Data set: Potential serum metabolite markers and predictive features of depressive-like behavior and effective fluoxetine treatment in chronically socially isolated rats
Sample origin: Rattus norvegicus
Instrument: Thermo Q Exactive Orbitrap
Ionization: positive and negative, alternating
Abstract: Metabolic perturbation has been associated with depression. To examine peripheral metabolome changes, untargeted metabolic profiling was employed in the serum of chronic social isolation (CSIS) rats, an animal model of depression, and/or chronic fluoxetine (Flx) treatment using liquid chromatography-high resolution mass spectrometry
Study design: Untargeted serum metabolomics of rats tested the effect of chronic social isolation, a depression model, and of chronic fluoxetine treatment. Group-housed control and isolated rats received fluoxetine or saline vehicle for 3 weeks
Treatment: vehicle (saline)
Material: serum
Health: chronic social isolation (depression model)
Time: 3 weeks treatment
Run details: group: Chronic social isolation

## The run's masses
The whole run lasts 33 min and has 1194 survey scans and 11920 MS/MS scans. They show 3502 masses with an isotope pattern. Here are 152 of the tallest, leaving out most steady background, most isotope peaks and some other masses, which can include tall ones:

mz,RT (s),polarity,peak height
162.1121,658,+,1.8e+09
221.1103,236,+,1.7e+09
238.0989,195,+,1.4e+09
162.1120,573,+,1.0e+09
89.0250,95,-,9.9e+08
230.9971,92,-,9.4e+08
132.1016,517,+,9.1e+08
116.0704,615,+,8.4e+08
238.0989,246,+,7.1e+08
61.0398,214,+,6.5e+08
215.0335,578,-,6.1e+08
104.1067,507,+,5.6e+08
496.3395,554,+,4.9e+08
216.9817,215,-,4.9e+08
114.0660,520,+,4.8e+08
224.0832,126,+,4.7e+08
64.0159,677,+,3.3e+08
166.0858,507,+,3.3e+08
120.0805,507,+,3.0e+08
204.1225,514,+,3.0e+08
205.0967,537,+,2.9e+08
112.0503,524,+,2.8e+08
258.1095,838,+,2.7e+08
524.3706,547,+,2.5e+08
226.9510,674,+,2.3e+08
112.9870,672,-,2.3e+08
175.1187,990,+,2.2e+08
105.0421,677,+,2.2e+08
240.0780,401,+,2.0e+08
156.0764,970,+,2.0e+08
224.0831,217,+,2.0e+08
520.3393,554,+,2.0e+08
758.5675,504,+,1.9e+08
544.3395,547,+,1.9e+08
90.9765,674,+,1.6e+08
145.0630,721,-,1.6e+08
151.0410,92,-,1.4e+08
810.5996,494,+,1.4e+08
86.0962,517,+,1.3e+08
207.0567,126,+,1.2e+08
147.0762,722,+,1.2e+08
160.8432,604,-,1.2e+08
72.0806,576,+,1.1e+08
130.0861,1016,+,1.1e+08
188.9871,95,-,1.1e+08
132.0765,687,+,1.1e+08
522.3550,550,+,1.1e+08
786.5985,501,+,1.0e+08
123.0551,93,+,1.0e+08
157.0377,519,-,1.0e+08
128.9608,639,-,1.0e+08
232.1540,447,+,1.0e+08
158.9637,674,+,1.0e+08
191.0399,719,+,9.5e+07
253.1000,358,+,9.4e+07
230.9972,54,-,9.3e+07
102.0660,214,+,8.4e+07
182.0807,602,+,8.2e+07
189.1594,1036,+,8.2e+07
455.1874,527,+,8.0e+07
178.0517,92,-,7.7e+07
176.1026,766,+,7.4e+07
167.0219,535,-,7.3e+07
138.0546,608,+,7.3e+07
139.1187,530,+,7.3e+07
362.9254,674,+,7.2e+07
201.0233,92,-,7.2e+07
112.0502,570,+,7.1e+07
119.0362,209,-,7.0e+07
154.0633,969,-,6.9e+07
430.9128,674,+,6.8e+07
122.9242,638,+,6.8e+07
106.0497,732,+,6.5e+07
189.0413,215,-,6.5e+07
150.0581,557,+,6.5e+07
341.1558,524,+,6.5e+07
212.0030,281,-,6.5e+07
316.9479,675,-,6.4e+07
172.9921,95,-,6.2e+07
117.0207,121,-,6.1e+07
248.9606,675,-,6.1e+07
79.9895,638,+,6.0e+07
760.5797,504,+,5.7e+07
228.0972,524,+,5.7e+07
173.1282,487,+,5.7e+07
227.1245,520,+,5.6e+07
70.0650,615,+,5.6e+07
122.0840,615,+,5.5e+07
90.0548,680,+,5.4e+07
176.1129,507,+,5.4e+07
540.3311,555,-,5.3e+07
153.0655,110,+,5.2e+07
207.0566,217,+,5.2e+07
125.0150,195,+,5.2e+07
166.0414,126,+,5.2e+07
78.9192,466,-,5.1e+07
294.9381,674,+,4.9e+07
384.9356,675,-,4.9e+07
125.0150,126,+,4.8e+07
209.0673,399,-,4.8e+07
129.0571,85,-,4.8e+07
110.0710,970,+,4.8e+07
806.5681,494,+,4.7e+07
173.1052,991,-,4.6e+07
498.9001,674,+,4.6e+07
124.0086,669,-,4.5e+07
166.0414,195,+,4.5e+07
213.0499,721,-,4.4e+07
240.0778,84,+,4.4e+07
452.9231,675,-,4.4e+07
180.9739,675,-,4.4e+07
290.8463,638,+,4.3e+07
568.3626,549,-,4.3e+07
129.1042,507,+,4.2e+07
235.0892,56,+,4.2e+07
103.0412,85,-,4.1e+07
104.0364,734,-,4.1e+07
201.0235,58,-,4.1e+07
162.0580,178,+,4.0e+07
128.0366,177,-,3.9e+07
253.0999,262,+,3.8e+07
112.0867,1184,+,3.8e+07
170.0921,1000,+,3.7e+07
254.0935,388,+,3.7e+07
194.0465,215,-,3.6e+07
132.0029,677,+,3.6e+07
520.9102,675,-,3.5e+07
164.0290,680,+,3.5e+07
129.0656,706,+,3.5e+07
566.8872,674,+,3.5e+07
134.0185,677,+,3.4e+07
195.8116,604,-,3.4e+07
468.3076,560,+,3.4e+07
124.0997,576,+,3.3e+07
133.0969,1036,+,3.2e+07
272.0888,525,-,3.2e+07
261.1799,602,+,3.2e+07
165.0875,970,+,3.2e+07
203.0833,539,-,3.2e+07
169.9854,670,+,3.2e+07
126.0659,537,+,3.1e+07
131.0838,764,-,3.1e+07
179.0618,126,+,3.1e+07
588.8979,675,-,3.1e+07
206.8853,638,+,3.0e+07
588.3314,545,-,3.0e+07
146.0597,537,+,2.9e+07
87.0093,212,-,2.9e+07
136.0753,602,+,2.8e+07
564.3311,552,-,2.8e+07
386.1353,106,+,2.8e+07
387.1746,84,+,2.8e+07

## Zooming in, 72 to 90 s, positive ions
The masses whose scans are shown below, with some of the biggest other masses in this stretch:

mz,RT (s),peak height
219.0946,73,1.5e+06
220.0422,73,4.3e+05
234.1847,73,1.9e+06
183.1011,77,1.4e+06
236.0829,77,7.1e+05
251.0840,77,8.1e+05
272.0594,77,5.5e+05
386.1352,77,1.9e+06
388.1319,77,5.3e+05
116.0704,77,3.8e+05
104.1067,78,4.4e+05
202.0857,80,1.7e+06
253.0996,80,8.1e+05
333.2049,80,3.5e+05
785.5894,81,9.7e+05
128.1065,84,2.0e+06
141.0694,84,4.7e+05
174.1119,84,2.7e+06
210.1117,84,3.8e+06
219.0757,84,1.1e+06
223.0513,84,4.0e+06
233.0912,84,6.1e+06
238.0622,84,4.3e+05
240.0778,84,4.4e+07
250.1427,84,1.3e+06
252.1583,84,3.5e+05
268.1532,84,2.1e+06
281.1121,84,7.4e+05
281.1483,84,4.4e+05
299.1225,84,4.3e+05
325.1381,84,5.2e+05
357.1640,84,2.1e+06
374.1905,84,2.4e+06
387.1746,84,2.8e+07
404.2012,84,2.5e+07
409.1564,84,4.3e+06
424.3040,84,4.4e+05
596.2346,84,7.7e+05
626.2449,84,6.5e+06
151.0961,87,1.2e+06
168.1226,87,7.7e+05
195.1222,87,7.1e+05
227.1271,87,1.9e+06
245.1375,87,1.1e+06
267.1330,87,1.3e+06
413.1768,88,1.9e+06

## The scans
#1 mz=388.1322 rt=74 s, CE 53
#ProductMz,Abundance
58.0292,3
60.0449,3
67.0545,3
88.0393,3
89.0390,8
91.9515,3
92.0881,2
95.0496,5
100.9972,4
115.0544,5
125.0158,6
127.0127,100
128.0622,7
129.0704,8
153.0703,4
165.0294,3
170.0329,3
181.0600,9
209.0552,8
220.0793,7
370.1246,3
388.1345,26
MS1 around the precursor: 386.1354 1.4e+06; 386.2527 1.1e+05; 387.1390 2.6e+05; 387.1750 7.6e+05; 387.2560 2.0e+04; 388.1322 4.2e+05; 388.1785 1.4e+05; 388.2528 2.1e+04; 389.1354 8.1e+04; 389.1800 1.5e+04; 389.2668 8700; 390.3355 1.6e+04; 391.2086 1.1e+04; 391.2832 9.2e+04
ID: Formula: undetermined. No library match.

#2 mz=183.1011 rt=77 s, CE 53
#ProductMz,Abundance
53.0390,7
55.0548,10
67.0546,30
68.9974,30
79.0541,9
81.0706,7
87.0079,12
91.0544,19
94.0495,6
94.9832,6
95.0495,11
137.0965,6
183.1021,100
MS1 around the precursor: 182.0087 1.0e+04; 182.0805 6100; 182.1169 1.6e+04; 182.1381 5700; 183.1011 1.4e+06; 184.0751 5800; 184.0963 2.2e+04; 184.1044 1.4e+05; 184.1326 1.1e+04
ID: Ion formula C10H15O3+; adduct and structure open. Likely class: Pyrans.
Annotated peaks:
- m/z 53.0390 C4H5+
- m/z 55.0548 C4H7+
- m/z 67.0546 C5H7+
- m/z 68.9974 C3HO2+
- m/z 79.0541 C6H7+
- m/z 81.0706 C6H9+
- m/z 87.0079 C3H3O3+ loss of C7H12
- m/z 91.0544 C7H7+ loss of C3H8O3
- m/z 95.0495 C6H7O+ loss of C4H8O2
- m/z 137.0965 C9H13O+ loss of CH2O2
- m/z 183.1021 C10H15O3+ (precursor)

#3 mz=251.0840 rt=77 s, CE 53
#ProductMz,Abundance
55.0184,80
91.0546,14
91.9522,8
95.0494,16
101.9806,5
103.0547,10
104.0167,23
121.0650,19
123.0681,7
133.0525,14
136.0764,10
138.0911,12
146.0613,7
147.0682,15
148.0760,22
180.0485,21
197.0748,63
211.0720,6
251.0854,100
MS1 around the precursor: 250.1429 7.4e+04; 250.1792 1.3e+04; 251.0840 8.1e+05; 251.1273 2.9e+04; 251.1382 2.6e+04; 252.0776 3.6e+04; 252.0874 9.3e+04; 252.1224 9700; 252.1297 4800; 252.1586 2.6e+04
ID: C12H15N2O2S+; most likely C12H14N2O2S as [M+H]+. No structure assigned.
Annotated peaks:
- m/z 55.0184 C3H3O+
- m/z 91.0546 C7H7+
- m/z 95.0494 C6H7O+
- m/z 103.0547 C8H7+
- m/z 104.0167 C3H6NOS+
- m/z 121.0650 C8H9O+
- m/z 133.0525 C8H7NO+•
- m/z 136.0764 C8H10NO+
- m/z 138.0911 C8H12NO+
- m/z 146.0613 C9H8NO+
- m/z 147.0682 C9H9NO+•
- m/z 148.0760 C9H10NO+
- m/z 180.0485 C9H10NOS+ loss of C3H5NO
- m/z 197.0748 C9H13N2OS+ loss of C3H2O
- m/z 251.0854 C12H15N2O2S+ (precursor)
Structure candidates for C12H14N2O2S [M+H]+, most likely first:
- Cc1cc(O)cc(C)c1N=C1NC(=O)CCS1 (in silico): 8%
- Cc1ccc(O)c(C)c1NC1=NC(=O)CCS1 (in silico): 5%
- other: 87%

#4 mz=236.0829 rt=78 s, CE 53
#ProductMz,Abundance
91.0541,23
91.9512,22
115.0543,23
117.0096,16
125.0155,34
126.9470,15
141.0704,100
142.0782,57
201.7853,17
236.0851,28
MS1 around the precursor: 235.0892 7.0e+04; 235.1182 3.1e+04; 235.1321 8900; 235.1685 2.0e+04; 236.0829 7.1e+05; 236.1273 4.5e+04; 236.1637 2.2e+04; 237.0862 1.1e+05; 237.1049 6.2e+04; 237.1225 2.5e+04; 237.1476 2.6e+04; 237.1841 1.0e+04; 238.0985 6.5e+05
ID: Ion formula C13H15ClNO+; adduct and structure open. A better scan would help confirm this.
Annotated peaks:
- m/z 91.0541 C7H7+
- m/z 115.0543 C9H7+
- m/z 117.0096 C5H6ClO+
- m/z 125.0155 C7H6Cl+
- m/z 141.0704 C11H9+ loss of C2H6ClNO
- m/z 142.0782 C11H10+•
- m/z 236.0851 C13H15ClNO+ (precursor)

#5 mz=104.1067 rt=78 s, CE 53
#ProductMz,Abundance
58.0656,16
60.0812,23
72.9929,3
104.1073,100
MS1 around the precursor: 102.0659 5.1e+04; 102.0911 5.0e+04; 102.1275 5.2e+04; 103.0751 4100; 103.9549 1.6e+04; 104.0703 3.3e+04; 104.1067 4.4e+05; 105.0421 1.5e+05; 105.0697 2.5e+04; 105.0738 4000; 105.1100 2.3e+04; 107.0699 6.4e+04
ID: Ion formula C5H14NO+; adduct and structure open. Likely class: Organonitrogen compounds.
Annotated peaks:
- m/z 58.0656 C3H8N+ loss of C2H6O
- m/z 60.0812 C3H10N+ loss of C2H4O
- m/z 104.1073 C5H14NO+ (precursor)

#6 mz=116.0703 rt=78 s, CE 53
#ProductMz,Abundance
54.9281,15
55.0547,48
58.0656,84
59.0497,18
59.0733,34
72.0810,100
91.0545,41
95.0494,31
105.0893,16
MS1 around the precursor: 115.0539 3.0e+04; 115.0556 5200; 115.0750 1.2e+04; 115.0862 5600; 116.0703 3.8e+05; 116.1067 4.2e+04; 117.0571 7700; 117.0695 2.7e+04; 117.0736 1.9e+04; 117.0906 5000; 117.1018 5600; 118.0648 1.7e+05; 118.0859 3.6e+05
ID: Ion formula C5H10NO2+; adduct and structure open.
Annotated peaks:
- m/z 55.0547 C4H7+ loss of CH3NO2
- m/z 58.0656 C3H8N+ loss of C2H2O2
- m/z 59.0497 C3H7O+ loss of C2H3NO
- m/z 72.0810 C4H10N+ loss of CO2
Structure candidates for C5H10NO2 [M]+, most likely first:
- C[N+](C)(C)C(=O)C=O (in silico): 13%
- C[N+]1(C)CC1C(=O)O (in silico): 5%
- C[N+](C)(C)C1OC1=O (in silico): 4%
- 3,3-dimethyl-1,3-oxazolidin-3-ium-2-one, C[N+]1(C)CCOC1=O: 4%
- other: 74%

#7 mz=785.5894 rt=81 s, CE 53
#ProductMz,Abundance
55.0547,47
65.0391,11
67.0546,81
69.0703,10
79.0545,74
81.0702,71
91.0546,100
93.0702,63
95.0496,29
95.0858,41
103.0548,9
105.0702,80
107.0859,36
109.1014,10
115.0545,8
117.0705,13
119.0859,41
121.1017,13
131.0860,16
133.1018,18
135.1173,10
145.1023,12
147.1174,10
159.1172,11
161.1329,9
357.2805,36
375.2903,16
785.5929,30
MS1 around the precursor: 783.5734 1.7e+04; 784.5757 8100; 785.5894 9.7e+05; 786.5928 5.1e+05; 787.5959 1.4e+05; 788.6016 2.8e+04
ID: Ion formula probably C48H81O8+.
Annotated peaks:
- m/z 55.0547 C4H7+
- m/z 65.0391 C5H5+
- m/z 67.0546 C5H7+
- m/z 69.0703 C5H9+
- m/z 79.0545 C6H7+
- m/z 81.0702 C6H9+
- m/z 91.0546 C7H7+
- m/z 93.0702 C7H9+
- m/z 95.0496 C6H7O+
- m/z 95.0858 C7H11+
- m/z 103.0548 C8H7+
- m/z 105.0702 C8H9+
- m/z 107.0859 C8H11+
- m/z 109.1014 C8H13+
- m/z 115.0545 C9H7+
- m/z 117.0705 C9H9+
- m/z 119.0859 C9H11+
- m/z 121.1017 C9H13+
- m/z 131.0860 C10H11+
- m/z 133.1018 C10H13+
- m/z 135.1173 C10H15+
- m/z 145.1023 C11H13+
- m/z 147.1174 C11H15+
- m/z 159.1172 C12H15+
- m/z 161.1329 C12H17+
- m/z 357.2805 C24H37O2+
- m/z 375.2903 C24H39O3+
- m/z 785.5929 C48H81O8+ (precursor)
Structure candidates for C24H40O4 [2M+H]+, most likely first:
- Hyodeoxycholic acid, CC(CCC(=O)O)C1CCC2C3CC(O)C4CC(O)CCC4(C)C3CCC12C: 10%
- ChenoDeoxyCholic acid, CC(CCC(=O)O)C1CCC2C3C(O)CC4CC(O)CCC4(C)C3CCC12C: 9%
- CC(CCC(=O)O)C1CCC2C3CCC4CC(O)CCC4(C)C3C(O)CC12C: 6%
- 3beta,4beta-Dihydroxy-5beta-cholan-24-oic acid, CC(CCC(=O)O)C1CCC2C3CCC4C(O)C(O)CCC4(C)C3CCC12C: 4%
- other: 71%

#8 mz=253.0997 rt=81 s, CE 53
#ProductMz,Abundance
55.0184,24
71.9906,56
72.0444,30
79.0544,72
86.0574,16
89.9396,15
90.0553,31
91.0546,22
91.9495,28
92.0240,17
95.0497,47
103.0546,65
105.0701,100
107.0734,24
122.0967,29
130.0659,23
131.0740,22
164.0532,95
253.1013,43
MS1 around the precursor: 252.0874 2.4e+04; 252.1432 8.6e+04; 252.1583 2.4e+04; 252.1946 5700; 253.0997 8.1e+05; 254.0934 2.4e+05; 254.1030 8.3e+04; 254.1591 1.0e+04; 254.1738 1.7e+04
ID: Ion formula probably C12H17N2O2S+.
Annotated peaks:
- m/z 55.0184 C3H3O+
- m/z 71.9906 C2H2NS+
- m/z 72.0444 C3H6NO+
- m/z 79.0544 C6H7+
- m/z 90.0553 C3H8NO2+
- m/z 91.0546 C7H7+
- m/z 95.0497 C6H7O+
- m/z 103.0546 C8H7+
- m/z 105.0701 C8H9+
- m/z 122.0967 C8H12N+
- m/z 130.0659 C9H8N+
- m/z 131.0740 C9H9N+•
- m/z 164.0532 C9H10NS+ loss of C3H7NO2
- m/z 253.1013 C12H17N2O2S+ (precursor)

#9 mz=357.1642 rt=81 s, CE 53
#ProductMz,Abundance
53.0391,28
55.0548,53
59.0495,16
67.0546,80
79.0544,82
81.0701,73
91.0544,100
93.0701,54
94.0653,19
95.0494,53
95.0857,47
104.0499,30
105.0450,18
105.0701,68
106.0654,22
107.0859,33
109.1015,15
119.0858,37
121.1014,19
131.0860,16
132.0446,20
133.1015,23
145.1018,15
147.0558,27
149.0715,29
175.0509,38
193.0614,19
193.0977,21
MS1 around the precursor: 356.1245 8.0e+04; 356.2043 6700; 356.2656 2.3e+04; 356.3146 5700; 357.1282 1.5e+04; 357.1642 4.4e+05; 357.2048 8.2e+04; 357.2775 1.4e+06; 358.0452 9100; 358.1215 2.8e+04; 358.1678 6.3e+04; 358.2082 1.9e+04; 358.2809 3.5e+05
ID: Ranked ion formulas (unconfirmed): C16H25N2O7+, score 0.51. If right, neutral C16H24N2O7, [M+H]+. Assuming C16H25N2O7+: fragments: 193.0977 C10H13N2O2+, 193.0614 C9H9N2O3+, 175.0509 C9H7N2O2+, 149.0715 C8H9N2O+, 147.0558 C8H7N2O+, 145.1018 C11H13+, 133.1015 C10H13+, 132.0446 C8H6NO+, 131.0860 C10H11+, 121.1014 C9H13+, 119.0858 C9H11+, 109.1015 C8H13+, 107.0859 C8H11+, 106.0654 C7H8N+, 105.0701 C8H9+, 105.0450 C6H5N2+, 104.0499 C7H6N+, 95.0857 C7H11+, 95.0494 C6H7O+, 94.0653 C6H8N+, 93.0701 C7H9+, 91.0544 C7H7+, 81.0701 C6H9+, 79.0544 C6H7+, 67.0546 C5H7+, 59.0495 C3H7O+, 55.0548 C4H7+, 53.0391 C4H5+. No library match. The spectrum may be mixed.

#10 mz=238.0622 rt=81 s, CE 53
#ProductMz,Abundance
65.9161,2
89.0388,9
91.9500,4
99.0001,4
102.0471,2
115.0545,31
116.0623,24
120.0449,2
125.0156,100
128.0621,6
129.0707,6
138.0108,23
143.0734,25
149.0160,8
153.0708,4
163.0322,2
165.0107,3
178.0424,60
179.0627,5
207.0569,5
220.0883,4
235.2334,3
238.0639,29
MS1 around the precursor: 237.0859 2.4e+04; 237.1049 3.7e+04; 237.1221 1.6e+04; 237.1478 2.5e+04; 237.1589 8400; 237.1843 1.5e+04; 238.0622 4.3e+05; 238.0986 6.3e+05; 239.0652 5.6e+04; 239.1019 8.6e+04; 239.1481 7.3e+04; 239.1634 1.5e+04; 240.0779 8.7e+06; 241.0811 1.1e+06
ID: C12H13ClNO2+; most likely C12H12ClNO2 as [M+H]+. No structure assigned. The spectrum may be mixed.
Annotated peaks:
- m/z 89.0388 C7H5+
- m/z 115.0545 C9H7+
- m/z 116.0623 C9H8+•
- m/z 125.0156 C7H6Cl+
- m/z 129.0707 C10H9+
- m/z 138.0108 C7H5ClN+
- m/z 143.0734 C10H9N+•
- m/z 149.0160 C9H6Cl+ loss of C3H7NO2
- m/z 153.0708 C12H9+
- m/z 178.0424 C10H9ClN+ loss of C2H4O2
- m/z 179.0627 C11H12Cl+ loss of CHNO2
- m/z 238.0639 C12H13ClNO2+ (precursor)
Structure candidates for C12H12ClNO2 [M+H]+, most likely first:
- O=NC1(c2ccccc2Cl)CCCCC1=O (in silico): 17%
- other: 83%

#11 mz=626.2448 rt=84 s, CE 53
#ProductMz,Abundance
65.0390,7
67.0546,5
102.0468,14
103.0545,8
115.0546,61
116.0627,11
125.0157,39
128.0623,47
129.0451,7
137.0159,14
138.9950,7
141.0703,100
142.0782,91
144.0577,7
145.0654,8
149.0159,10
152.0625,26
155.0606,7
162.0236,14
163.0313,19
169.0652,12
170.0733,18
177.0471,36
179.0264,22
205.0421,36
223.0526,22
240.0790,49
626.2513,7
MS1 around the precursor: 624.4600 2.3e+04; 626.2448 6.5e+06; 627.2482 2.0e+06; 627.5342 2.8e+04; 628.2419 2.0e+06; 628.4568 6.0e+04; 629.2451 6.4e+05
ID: Formula: undetermined. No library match.

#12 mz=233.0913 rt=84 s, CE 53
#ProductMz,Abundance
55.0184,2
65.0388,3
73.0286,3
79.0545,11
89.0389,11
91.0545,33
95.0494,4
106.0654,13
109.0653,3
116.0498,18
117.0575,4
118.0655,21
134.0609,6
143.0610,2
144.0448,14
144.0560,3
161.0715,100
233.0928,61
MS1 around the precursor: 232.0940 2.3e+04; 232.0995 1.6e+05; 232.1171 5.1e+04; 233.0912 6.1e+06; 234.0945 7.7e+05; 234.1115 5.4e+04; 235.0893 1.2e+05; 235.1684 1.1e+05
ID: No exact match. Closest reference: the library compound, O=C(O)CCn1cnc2ccccc2c1=O ([M+H]+ 219.0764), shifted by +14.0157 (+CH2). That gives C12H12N2O3 ([M+H]+). Suggests one more CH2 (methylated form or homolog). The formula is firmer than the structure.
Annotated peaks:
- m/z 55.0184 C3H3O+
- m/z 65.0388 C5H5+
- m/z 73.0286 C3H5O2+
- m/z 79.0545 C6H7+
- m/z 89.0389 C7H5+
- m/z 91.0545 C7H7+
- m/z 95.0494 C6H7O+
- m/z 106.0654 C7H8N+
- m/z 109.0653 C7H9O+
- m/z 116.0498 C8H6N+
- m/z 118.0655 C8H8N+
- m/z 134.0609 C8H8NO+ loss of C4H5NO2
- m/z 143.0610 C9H7N2+ loss of C3H6O3
- m/z 144.0448 C9H6NO+ loss of C3H7NO2
- m/z 161.0715 C9H9N2O+ loss of C3H4O2
- m/z 233.0928 C12H13N2O3+ (precursor)

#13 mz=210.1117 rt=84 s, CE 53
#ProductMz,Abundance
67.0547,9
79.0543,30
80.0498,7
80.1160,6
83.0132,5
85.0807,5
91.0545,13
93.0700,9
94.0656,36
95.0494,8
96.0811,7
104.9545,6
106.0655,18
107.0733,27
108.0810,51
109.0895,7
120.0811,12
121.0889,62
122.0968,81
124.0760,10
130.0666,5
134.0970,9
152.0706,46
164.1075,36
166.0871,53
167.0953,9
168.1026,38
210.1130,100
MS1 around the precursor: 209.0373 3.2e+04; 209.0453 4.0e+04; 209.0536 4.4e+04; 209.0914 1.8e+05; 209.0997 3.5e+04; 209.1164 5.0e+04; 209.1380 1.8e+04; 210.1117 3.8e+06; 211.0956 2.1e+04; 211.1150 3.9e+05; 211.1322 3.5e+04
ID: C11H16NO3+; most likely C11H15NO3 as [M+H]+. No structure assigned. Likely class: Carboxylic acids and derivatives.
Annotated peaks:
- m/z 67.0547 C5H7+
- m/z 79.0543 C6H7+
- m/z 80.0498 C5H6N+
- m/z 83.0132 C4H3O2+
- m/z 91.0545 C7H7+
- m/z 93.0700 C7H9+
- m/z 94.0656 C6H8N+
- m/z 95.0494 C6H7O+
- m/z 96.0811 C6H10N+
- m/z 106.0655 C7H8N+
- m/z 107.0733 C7H9N+•
- m/z 108.0810 C7H10N+
- m/z 120.0811 C8H10N+ loss of C3H6O3
- m/z 121.0889 C8H11N+•
- m/z 122.0968 C8H12N+ loss of C3H4O3
- m/z 124.0760 C7H10NO+ loss of C4H6O2
- m/z 134.0970 C9H12N+ loss of C2H4O3
- m/z 152.0706 C8H10NO2+ loss of C3H6O
- m/z 164.1075 C10H14NO+ loss of CH2O2
- m/z 166.0871 C9H12NO2+ loss of C2H4O
- m/z 167.0953 C9H13NO2+•
- m/z 168.1026 C9H14NO2+ loss of C2H2O
- m/z 210.1130 C11H16NO3+ (precursor)

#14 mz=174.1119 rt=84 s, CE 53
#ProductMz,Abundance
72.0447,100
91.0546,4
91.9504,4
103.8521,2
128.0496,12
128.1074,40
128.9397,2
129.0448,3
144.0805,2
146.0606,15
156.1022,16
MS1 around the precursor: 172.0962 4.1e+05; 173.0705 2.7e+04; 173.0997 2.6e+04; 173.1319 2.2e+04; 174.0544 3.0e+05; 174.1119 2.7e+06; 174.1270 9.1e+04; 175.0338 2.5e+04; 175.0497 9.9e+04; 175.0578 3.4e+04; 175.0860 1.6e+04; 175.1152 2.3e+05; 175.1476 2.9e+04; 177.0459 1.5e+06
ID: Ion formula C8H16NO3+; adduct and structure open.
Annotated peaks:
- m/z 72.0447 C3H6NO+
- m/z 128.1074 C7H14NO+ loss of CH2O2
- m/z 156.1022 C8H14NO2+ loss of H2O

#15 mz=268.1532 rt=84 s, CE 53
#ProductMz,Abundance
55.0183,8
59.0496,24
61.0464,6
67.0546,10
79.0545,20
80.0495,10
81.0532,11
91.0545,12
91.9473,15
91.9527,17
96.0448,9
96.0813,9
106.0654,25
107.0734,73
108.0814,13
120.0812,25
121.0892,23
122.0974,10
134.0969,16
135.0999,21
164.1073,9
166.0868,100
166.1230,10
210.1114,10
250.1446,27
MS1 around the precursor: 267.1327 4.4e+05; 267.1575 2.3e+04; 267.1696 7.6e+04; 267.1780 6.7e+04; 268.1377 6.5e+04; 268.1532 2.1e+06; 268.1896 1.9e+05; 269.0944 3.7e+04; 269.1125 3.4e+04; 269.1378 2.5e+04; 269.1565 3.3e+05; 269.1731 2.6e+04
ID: Precursor loses H2O to 250.1446. Ranked ion formulas (unconfirmed): C14H22NO4+, score 0.89. If right, neutral C14H21NO4, [M+H]+. Assuming C14H22NO4+: peaks explained: 250.1446 C14H20NO3+, 166.1230 C10H16NO+, 166.0868 C9H12NO2+, 164.1073 C10H14NO+, 134.0969 C9H12N+, 122.0974 C8H12N+, 120.0812 C8H10N+, 108.0814 C7H10N+, 106.0654 C7H8N+, 96.0813 C6H10N+, 96.0448 C5H6NO+, 91.0545 C7H7+, 80.0495 C5H6N+, 79.0545 C6H7+, 67.0546 C5H7+, 59.0496 C3H7O+, 55.0183 C3H3O+. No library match.

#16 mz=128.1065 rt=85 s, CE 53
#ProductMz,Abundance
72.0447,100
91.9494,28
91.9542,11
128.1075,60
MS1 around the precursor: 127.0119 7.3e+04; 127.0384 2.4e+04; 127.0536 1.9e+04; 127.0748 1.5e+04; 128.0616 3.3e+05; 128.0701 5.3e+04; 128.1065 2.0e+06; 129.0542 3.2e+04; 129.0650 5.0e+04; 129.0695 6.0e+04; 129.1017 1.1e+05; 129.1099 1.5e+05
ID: Ion formula C7H14NO+; adduct and structure open.
Annotated peaks:
- m/z 72.0447 C3H6NO+ loss of C4H8
- m/z 128.1075 C7H14NO+ (precursor)

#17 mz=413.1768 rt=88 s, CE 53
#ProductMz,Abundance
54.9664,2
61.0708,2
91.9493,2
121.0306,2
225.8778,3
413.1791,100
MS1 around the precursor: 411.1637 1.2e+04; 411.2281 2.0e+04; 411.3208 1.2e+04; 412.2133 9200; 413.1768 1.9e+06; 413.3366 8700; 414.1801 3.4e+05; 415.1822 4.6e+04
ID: Ion formula C18H30NaO9+; adduct and structure open. This ion alone may not settle the call.

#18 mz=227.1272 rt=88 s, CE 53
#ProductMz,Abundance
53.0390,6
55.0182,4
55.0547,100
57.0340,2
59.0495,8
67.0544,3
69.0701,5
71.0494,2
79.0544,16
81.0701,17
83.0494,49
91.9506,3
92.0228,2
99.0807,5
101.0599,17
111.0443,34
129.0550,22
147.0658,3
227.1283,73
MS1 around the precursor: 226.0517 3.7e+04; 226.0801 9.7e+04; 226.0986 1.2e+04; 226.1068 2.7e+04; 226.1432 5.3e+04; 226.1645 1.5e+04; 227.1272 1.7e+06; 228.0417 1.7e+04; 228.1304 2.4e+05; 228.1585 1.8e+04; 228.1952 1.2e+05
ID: Ion formula C12H19O4+; adduct and structure open.
Annotated peaks:
- m/z 53.0390 C4H5+
- m/z 55.0182 C3H3O+
- m/z 55.0547 C4H7+
- m/z 59.0495 C3H7O+
- m/z 69.0701 C5H9+
- m/z 79.0544 C6H7+
- m/z 81.0701 C6H9+
- m/z 83.0494 C5H7O+
- m/z 99.0807 C6H11O+
- m/z 101.0599 C5H9O2+
- m/z 111.0443 C6H7O2+
- m/z 129.0550 C6H9O3+ loss of C6H10O
- m/z 227.1283 C12H19O4+ (precursor)

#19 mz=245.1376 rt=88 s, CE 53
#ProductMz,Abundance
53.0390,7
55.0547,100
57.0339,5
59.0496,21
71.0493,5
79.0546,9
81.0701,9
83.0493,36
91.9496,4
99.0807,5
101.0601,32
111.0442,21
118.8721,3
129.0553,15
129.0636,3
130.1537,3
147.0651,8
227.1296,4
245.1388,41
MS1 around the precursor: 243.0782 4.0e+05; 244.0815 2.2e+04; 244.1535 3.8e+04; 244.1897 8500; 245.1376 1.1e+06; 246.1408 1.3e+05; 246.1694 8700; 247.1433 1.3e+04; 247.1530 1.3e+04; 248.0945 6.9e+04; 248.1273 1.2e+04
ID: Ion formula probably C12H21O5+.
Annotated peaks:
- m/z 53.0390 C4H5+
- m/z 55.0547 C4H7+
- m/z 57.0339 C3H5O+
- m/z 59.0496 C3H7O+
- m/z 71.0493 C4H7O+
- m/z 79.0546 C6H7+
- m/z 81.0701 C6H9+
- m/z 83.0493 C5H7O+
- m/z 99.0807 C6H11O+
- m/z 101.0601 C5H9O2+
- m/z 111.0442 C6H7O2+
- m/z 129.0553 C6H9O3+
- m/z 147.0651 C6H11O4+ loss of C6H10O
- m/z 245.1388 C12H21O5+ (precursor)

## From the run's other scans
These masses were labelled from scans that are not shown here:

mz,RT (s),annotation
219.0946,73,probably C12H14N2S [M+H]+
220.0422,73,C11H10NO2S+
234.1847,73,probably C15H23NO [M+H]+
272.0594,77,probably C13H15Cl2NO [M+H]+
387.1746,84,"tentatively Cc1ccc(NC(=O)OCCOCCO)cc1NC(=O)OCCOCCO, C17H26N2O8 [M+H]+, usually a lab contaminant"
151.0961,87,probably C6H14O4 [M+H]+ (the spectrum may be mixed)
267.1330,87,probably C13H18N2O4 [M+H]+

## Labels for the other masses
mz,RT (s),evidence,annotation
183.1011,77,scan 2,C10H15O3+
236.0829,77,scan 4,probably C13H15ClNO+
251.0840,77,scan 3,probably C12H14N2O2S [M+H]+
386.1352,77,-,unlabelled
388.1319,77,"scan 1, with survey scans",probably an isotope peak of 386.1352
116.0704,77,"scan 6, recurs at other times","C5H10NO2+ (perhaps background, or a peak's tail)"
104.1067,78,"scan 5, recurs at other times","C5H14NO+ (perhaps background, or a peak's tail)"
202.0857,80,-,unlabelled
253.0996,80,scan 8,tentatively C12H17N2O2S+
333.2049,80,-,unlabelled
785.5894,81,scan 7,tentatively C48H81O8+
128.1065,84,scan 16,C7H14NO+
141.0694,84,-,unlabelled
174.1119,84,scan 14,C8H16NO3+
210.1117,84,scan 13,probably C11H15NO3 [M+H]+
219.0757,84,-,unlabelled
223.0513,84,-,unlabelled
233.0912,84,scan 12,probably C12H12N2O3 [M+H]+
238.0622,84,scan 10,probably C12H12ClNO2 [M+H]+ (the spectrum may be mixed)
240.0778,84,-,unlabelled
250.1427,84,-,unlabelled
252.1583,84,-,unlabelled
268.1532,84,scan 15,unlabelled
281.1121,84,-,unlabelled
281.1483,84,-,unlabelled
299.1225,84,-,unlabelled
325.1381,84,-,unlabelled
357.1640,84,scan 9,unlabelled
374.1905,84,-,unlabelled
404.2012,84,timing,"probably [M+NH4]+ of the molecule that gives 387.1746 (tentatively Cc1ccc(NC(=O)OCCOCCO)cc1NC(=O)OCCOCCO), usually a lab contaminant"
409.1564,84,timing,"probably [M+Na]+ of the molecule that gives 387.1746 (tentatively Cc1ccc(NC(=O)OCCOCCO)cc1NC(=O)OCCOCCO), usually a lab contaminant"
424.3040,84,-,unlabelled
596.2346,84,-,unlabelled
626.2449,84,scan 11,unlabelled
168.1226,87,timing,probably [M+NH4]+ of the molecule that gives 151.0961 (C6H14O4)
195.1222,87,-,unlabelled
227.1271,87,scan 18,C12H19O4+
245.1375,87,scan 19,tentatively C12H21O5+
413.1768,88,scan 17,probably C18H30NaO9+

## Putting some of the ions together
- At 84 s, 3 masses probably come from one molecule, tentatively Cc1ccc(NC(=O)OCCOCCO)cc1NC(=O)OCCOCCO (C17H26N2O8), usually a lab contaminant: 387.1746 [M+H]+, 409.1564 [M+Na]+ and 404.2012 [M+NH4]+.
- At 87 s, 2 masses probably come from one molecule, C6H14O4: 151.0961 [M+H]+ and 168.1226 [M+NH4]+.